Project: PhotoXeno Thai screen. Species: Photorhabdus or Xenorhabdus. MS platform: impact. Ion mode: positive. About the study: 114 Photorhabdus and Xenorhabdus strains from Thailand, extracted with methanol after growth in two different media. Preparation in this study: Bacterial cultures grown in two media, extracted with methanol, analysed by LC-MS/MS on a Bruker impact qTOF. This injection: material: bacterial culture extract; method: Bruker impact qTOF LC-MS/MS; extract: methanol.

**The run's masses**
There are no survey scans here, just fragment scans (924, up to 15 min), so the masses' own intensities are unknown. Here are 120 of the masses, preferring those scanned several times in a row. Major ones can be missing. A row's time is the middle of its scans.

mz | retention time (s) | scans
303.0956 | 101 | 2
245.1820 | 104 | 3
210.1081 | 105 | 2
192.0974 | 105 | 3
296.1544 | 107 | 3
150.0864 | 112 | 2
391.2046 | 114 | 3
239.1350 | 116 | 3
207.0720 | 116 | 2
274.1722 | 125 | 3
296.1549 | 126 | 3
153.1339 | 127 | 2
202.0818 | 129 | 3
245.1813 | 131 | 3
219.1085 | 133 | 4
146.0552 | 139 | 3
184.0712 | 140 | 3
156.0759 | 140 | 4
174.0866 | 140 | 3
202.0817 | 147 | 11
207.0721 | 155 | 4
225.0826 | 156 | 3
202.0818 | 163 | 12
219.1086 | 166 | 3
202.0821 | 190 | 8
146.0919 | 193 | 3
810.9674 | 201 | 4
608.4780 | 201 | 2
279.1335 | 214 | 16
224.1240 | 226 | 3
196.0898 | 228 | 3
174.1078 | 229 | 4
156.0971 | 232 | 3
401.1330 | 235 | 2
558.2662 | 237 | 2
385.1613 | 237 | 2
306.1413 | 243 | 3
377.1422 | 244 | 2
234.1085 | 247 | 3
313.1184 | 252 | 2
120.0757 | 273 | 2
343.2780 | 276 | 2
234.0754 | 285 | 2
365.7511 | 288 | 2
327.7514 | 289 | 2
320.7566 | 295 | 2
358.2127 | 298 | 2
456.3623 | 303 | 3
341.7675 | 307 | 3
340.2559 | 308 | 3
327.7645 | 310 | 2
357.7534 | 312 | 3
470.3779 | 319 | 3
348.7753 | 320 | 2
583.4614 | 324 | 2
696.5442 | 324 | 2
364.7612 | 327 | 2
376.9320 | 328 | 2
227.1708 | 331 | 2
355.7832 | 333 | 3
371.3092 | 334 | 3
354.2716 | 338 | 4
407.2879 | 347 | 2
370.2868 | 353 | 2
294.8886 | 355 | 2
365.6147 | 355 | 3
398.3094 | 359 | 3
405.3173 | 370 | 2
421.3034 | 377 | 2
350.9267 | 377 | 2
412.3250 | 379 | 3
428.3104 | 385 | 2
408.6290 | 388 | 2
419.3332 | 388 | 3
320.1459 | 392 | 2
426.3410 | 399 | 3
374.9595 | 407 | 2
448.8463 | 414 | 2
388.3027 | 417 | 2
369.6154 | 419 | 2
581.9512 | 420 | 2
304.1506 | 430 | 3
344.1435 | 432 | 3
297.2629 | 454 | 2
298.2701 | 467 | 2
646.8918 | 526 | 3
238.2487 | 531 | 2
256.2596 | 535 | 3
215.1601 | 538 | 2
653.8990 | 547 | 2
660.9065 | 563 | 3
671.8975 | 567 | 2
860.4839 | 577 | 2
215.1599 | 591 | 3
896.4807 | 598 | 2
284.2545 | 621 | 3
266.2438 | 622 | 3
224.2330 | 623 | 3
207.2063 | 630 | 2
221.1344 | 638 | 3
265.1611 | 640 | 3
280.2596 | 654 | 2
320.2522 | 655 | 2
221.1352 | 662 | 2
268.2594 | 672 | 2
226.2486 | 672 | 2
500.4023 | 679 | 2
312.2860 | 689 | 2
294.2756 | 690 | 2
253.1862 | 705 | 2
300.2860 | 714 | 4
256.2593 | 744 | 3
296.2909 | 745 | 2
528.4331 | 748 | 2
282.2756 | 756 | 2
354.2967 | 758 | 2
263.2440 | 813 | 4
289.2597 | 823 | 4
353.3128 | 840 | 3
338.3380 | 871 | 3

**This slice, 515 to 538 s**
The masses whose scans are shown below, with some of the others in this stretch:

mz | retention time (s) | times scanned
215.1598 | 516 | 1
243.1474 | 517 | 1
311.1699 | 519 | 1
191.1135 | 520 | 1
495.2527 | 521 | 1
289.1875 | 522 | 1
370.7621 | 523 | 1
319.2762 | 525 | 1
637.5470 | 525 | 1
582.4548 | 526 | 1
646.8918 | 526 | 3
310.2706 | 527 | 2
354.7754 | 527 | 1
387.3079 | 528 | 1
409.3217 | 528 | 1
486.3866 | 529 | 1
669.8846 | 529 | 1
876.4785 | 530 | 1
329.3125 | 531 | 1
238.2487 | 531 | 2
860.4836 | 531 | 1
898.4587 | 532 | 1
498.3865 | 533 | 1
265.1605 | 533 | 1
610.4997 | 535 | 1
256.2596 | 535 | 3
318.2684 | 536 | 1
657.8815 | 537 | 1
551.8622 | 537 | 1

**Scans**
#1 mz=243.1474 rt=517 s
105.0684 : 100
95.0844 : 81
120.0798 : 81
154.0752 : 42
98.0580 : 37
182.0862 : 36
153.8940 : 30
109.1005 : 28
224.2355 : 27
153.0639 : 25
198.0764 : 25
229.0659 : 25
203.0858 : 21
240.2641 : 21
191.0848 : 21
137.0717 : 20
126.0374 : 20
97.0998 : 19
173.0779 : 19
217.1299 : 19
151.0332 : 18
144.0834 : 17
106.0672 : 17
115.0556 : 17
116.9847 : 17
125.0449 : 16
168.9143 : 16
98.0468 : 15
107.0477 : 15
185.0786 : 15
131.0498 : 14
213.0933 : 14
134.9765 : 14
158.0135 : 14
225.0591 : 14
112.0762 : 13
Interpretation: Tentative composition C15H19N2O+. A better scan would help confirm this. Much of the strong signal is not assigned to this ion.

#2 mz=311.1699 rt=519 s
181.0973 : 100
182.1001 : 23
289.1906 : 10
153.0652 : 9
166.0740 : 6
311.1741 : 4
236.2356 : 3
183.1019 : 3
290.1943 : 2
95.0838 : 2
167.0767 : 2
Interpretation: Tentative composition C19H23N2O2+. A better scan would help confirm this.
Peak formulas, by exact mass: 153.0652 C7H9N2O2+; 181.0973 C9H13N2O2+; 311.1741 C19H23N2O2+ precursor

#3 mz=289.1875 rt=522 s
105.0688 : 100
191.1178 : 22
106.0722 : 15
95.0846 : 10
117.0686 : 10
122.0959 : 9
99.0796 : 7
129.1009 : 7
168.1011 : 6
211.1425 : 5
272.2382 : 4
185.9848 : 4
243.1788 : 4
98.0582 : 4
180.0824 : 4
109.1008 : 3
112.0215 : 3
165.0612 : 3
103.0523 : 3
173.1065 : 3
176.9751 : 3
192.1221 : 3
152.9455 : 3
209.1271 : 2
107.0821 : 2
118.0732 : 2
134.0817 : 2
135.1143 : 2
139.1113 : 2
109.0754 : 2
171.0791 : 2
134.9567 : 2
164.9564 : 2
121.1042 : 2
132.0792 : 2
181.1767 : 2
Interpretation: Candidate ion formulas, none certain: C17H25N2O2+ 0.49. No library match.

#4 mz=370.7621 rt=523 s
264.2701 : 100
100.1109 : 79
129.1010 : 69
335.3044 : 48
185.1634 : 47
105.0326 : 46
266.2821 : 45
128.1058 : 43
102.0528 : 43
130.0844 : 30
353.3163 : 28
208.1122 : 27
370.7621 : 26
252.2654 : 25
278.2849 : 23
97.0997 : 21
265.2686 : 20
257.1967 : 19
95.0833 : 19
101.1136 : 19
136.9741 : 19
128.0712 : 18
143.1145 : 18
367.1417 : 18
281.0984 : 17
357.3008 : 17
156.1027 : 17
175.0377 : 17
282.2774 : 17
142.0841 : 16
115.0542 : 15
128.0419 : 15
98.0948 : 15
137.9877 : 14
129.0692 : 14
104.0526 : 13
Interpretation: Fragments with one fitting formula: 156.1027 C8H14NO2+, 102.0528 C4H8NO2+, 100.1109 C6H14N+, 98.0948 C6H12N+, 97.0997 C7H13+. No confident formula. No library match.

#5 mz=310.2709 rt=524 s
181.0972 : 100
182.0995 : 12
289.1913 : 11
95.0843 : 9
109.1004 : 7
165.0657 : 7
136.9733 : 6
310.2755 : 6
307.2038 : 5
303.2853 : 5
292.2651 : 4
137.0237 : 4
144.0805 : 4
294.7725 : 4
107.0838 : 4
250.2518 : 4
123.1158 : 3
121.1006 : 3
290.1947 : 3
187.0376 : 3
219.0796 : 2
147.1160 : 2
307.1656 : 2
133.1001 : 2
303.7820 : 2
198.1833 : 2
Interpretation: Tentative composition C19H36NO2+. A better scan would help confirm this. Much of the strong signal is not assigned to this ion.

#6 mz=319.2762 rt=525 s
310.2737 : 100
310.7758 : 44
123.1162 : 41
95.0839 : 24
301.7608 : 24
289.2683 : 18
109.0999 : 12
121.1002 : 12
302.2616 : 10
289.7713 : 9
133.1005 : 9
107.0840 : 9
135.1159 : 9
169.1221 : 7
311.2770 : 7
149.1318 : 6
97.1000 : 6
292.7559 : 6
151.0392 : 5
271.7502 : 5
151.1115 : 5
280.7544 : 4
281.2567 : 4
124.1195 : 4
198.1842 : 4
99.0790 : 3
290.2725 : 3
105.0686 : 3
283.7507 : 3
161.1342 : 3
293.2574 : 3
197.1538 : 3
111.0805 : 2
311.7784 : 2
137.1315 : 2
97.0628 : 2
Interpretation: Losses from the precursor: CH2O to 289.2683. Fragments with one fitting formula: 97.1000 C7H13+. No confident formula. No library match.

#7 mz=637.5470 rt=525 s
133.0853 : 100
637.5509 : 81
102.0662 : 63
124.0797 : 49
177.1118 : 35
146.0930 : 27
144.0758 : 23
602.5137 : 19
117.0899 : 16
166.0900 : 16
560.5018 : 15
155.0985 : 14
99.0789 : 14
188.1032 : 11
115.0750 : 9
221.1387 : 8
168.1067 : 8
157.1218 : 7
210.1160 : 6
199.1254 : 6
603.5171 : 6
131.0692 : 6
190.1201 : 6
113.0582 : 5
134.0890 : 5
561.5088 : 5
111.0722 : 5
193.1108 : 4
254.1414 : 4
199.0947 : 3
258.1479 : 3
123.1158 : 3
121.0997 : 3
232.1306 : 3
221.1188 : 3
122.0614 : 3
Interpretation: Tentative composition C38H73N2O5+.
Peak formulas, by exact mass: 99.0789 C6H11O+; 113.0582 C6H9O2+; 115.0750 C6H11O2+; 117.0899 C6H13O2+; 131.0692 C6H11O3+; 157.1218 C9H17O2+; 190.1201 C12H16NO+; 560.5018 C36H66NO3+; 602.5137 C38H68NO4+; 637.5509 C38H73N2O5+ precursor

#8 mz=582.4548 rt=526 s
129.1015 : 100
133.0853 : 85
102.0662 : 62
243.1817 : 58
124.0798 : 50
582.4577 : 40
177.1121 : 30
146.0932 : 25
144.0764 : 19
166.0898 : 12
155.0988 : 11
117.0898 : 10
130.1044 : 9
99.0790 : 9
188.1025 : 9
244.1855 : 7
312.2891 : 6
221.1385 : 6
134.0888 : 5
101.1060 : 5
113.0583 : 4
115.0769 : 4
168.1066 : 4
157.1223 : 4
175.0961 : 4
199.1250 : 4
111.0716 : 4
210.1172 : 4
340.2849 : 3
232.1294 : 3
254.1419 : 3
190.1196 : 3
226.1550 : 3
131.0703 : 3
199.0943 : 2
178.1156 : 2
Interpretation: Ion C31H60N5O5+, likely [M+H]+ of C31H59N5O5; structure open.
Peak formulas, by exact mass: 99.0790 C6H11O+; 101.1060 C5H13N2+; 102.0662 C3H8N3O+; 113.0583 C6H9O2+; 117.0898 C6H13O2+; 129.1015 C6H13N2O+; 157.1223 C9H17O2+; 188.1025 C7H14N3O3+; 312.2891 C19H38NO2+; 582.4577 C31H60N5O5+ precursor

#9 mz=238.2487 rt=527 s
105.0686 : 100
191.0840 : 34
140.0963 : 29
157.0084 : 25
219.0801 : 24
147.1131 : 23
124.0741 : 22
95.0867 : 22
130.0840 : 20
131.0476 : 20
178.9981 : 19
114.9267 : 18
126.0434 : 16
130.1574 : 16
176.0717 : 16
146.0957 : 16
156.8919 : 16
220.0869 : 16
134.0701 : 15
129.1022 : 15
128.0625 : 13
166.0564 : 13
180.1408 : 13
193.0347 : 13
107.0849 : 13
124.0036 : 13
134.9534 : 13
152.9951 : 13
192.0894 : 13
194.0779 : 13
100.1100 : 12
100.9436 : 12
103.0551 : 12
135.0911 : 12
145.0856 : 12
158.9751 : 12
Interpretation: Fragments with one fitting formula: 130.1574 C8H20N+, 100.1100 C6H14N+. No confident formula. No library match.

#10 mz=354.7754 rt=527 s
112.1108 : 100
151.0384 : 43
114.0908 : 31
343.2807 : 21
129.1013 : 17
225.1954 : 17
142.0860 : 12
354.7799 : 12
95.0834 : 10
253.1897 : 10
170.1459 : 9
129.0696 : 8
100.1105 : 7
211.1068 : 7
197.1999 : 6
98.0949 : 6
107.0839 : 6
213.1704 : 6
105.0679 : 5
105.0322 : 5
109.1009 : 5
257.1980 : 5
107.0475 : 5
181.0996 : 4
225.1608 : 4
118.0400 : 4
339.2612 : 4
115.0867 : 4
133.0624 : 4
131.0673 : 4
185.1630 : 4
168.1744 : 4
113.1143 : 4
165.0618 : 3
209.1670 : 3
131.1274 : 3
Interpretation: Fragments with one fitting formula: 129.0696 C10H9+, 112.1108 C7H14N+, 100.1105 C6H14N+, 98.0949 C6H12N+. No confident formula. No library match.

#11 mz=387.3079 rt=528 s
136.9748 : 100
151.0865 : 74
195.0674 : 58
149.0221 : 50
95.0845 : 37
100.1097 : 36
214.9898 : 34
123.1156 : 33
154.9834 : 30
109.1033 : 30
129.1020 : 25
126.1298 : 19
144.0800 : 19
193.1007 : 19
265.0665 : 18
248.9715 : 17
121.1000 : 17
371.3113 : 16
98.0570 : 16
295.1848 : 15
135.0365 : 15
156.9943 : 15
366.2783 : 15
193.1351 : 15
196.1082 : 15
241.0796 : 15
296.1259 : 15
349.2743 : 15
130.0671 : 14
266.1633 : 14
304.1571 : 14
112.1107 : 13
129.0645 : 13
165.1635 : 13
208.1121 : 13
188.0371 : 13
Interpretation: Fragments with one fitting formula: 165.1635 C12H21+, 112.1107 C7H14N+, 100.1097 C6H14N+. No confident formula. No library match.

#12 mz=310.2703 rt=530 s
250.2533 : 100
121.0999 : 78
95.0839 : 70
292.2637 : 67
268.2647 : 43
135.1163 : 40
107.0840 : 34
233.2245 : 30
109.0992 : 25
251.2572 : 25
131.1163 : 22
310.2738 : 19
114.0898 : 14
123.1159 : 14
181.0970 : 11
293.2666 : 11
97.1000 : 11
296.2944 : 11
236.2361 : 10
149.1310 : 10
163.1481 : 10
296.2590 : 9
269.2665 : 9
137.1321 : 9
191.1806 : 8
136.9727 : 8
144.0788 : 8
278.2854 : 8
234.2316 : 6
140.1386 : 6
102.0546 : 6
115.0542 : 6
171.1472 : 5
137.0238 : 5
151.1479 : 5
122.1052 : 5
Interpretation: Tentative composition C19H36NO2+.
Peak formulas, by exact mass: 95.0839 C7H11+; 97.1000 C7H13+; 102.0546 C4H8NO2+; 107.0840 C8H11+; 109.0992 C8H13+; 114.0898 C6H12NO+; 115.0542 C9H7+; 121.0999 C9H13+; 123.1159 C9H15+; 135.1163 C10H15+; 137.1321 C10H17+; 149.1310 C11H17+; 151.1479 C11H19+; 163.1481 C12H19+; 191.1806 C14H23+; 233.2245 C17H29+; 236.2361 C16H30N+; 250.2533 C17H32N+; 268.2647 C17H34NO+; 292.2637 C19H34NO+; 296.2590 C18H34NO2+; 310.2738 C19H36NO2+ precursor

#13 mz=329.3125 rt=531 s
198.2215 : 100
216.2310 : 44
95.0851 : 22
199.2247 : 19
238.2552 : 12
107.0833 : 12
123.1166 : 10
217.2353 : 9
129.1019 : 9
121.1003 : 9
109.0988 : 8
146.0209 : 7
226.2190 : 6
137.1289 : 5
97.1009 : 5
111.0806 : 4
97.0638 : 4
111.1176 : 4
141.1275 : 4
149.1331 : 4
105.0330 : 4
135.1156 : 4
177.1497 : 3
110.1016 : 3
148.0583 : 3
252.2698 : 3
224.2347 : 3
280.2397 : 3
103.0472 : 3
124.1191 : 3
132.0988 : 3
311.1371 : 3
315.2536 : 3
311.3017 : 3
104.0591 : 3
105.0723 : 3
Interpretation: Candidate ion formulas, none certain: C19H41N2O2+ 0.73. If right, neutral C19H40N2O2, [M+H]+. Assuming C19H41N2O2+: fragments: 216.2310 C13H30NO+, 198.2215 C13H28N+, 141.1275 C9H17O+, 129.1019 C6H13N2O+, 123.1166 C9H15+, 121.1003 C9H13+, 111.1176 C8H15+, 111.0806 C7H11O+, 109.0988 C8H13+, 107.0833 C8H11+, 97.1009 C7H13+, 97.0638 C6H9O+, 95.0851 C7H11+. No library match.

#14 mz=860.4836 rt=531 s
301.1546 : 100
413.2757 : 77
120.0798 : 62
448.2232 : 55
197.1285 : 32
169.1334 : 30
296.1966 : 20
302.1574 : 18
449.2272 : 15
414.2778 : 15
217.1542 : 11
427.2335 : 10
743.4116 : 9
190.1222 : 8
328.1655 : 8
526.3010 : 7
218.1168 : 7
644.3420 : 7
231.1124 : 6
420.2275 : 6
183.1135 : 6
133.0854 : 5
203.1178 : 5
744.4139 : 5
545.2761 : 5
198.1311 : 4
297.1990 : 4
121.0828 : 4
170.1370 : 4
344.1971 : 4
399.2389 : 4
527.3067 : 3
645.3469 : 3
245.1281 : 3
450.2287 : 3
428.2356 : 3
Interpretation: Tentatively xentrivalpeptide A, CC(C)C(NC(=O)Cc1ccccc1)C(=O)NC1C(=O)NC(Cc2ccccc2)C(=O)N2CCCC2C(=O)NC(C(C)C)C(=O)NC(C(C)C)C(=O)NC(C(C)C)C(=O)OC1C or a related isomer (C46H65N7O9, [M+H]+).
Ranked candidates for C46H65N7O9 [M+H]+: xentrivalpeptide A, CC(C)C(NC(=O)Cc1ccccc1)C(=O)NC1C(=O)NC(Cc2ccccc2)C(=O)N2CCCC2C(=O)NC(C(C)C)C(=O)NC(C(C)C)C(=O)NC(C(C)C)C(=O)OC1C: 0.14; other: 0.86
Peak formulas, by exact mass: 120.0798 C8H10N+; 169.1334 C9H17N2O+; 183.1135 C9H15N2O2+; 190.1222 C12H16NO+; 197.1285 C10H17N2O2+; 203.1178 C12H15N2O+; 217.1542 C10H21N2O3+; 218.1168 C13H16NO2+; 231.1124 C13H15N2O2+

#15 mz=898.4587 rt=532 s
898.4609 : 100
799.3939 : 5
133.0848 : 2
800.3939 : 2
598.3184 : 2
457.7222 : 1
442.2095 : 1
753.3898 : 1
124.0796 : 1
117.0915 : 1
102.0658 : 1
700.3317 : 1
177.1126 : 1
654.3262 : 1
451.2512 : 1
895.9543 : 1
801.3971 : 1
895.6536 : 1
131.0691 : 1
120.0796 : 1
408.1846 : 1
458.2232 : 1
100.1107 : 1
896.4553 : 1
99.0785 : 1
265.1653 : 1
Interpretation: Ion C46H65N7NaO10+, likely [M+Na]+ of C46H65N7O10; structure open. Another ion of the same compound would help confirm this.
Peak formulas, by exact mass: 100.1107 C6H14N+; 102.0658 C3H8N3O+; 117.0915 C6H13O2+; 120.0796 C8H10N+; 131.0691 C6H11O3+

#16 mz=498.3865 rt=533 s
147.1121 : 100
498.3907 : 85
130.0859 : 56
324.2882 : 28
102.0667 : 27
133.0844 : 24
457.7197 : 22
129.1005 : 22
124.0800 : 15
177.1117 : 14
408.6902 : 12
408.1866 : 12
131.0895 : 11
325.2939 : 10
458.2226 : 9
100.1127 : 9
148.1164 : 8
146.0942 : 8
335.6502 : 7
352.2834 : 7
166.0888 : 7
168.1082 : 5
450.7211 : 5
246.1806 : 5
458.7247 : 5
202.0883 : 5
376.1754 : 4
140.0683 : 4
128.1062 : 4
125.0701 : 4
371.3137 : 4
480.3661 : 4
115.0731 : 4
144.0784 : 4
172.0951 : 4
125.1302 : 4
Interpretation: Tentative composition C27H52N3O5+.
Peak formulas, by exact mass: 100.1127 C6H14N+; 102.0667 C3H8N3O+; 128.1062 C7H14NO+; 129.1005 C6H13N2O+; 130.0859 C6H12NO2+; 140.0683 C7H10NO2+; 146.0942 C10H12N+; 147.1121 C6H15N2O2+; 246.1806 C11H24N3O3+; 324.2882 C20H38NO2+; 352.2834 C21H38NO3+; 498.3907 C27H52N3O5+ precursor

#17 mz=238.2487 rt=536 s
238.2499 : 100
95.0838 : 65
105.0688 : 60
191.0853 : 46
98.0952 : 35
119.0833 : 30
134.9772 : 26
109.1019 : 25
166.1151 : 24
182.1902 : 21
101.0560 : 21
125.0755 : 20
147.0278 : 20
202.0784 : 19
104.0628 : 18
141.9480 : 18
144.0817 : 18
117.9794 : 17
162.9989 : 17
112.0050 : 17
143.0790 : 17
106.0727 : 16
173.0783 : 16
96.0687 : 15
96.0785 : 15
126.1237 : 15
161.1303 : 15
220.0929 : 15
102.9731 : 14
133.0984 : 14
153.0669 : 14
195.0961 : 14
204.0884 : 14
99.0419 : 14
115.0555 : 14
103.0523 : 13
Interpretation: No confident formula. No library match.

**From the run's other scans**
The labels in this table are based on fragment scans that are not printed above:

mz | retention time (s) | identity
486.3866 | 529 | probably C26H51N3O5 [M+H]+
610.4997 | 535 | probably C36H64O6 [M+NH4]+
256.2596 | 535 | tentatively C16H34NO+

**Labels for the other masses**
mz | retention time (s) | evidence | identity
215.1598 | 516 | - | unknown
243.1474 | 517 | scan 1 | tentatively C15H19N2O+ (the spectrum may be mixed)
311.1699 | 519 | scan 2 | tentatively C19H23N2O2+
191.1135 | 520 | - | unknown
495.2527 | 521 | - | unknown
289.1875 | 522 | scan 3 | unknown
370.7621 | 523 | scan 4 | unknown
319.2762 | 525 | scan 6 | unknown
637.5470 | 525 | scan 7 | tentatively C38H73N2O5+
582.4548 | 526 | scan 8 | probably C31H59N5O5 [M+H]+
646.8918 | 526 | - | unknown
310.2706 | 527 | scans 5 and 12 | tentatively C19H36NO2+ (the spectrum may be mixed)
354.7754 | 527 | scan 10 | unknown
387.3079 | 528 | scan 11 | unknown
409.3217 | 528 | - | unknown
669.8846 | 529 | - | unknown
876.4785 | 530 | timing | probably [M+H]+ of the molecule that gives 898.4587 (C46H65N7O10)
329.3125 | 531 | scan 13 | unknown
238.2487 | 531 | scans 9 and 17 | unknown
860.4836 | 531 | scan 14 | tentatively xentrivalpeptide A or an isomer, C46H65N7O9 [M+H]+
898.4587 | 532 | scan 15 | probably C46H65N7O10 [M+Na]+
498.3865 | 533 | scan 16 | tentatively C27H52N3O5+
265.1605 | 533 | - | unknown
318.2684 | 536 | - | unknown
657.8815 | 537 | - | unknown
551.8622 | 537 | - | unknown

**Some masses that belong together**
- At 532 s, 2 masses probably come from one molecule, C46H65N7O10: 898.4587 [M+Na]+ and 876.4785 [M+H]+.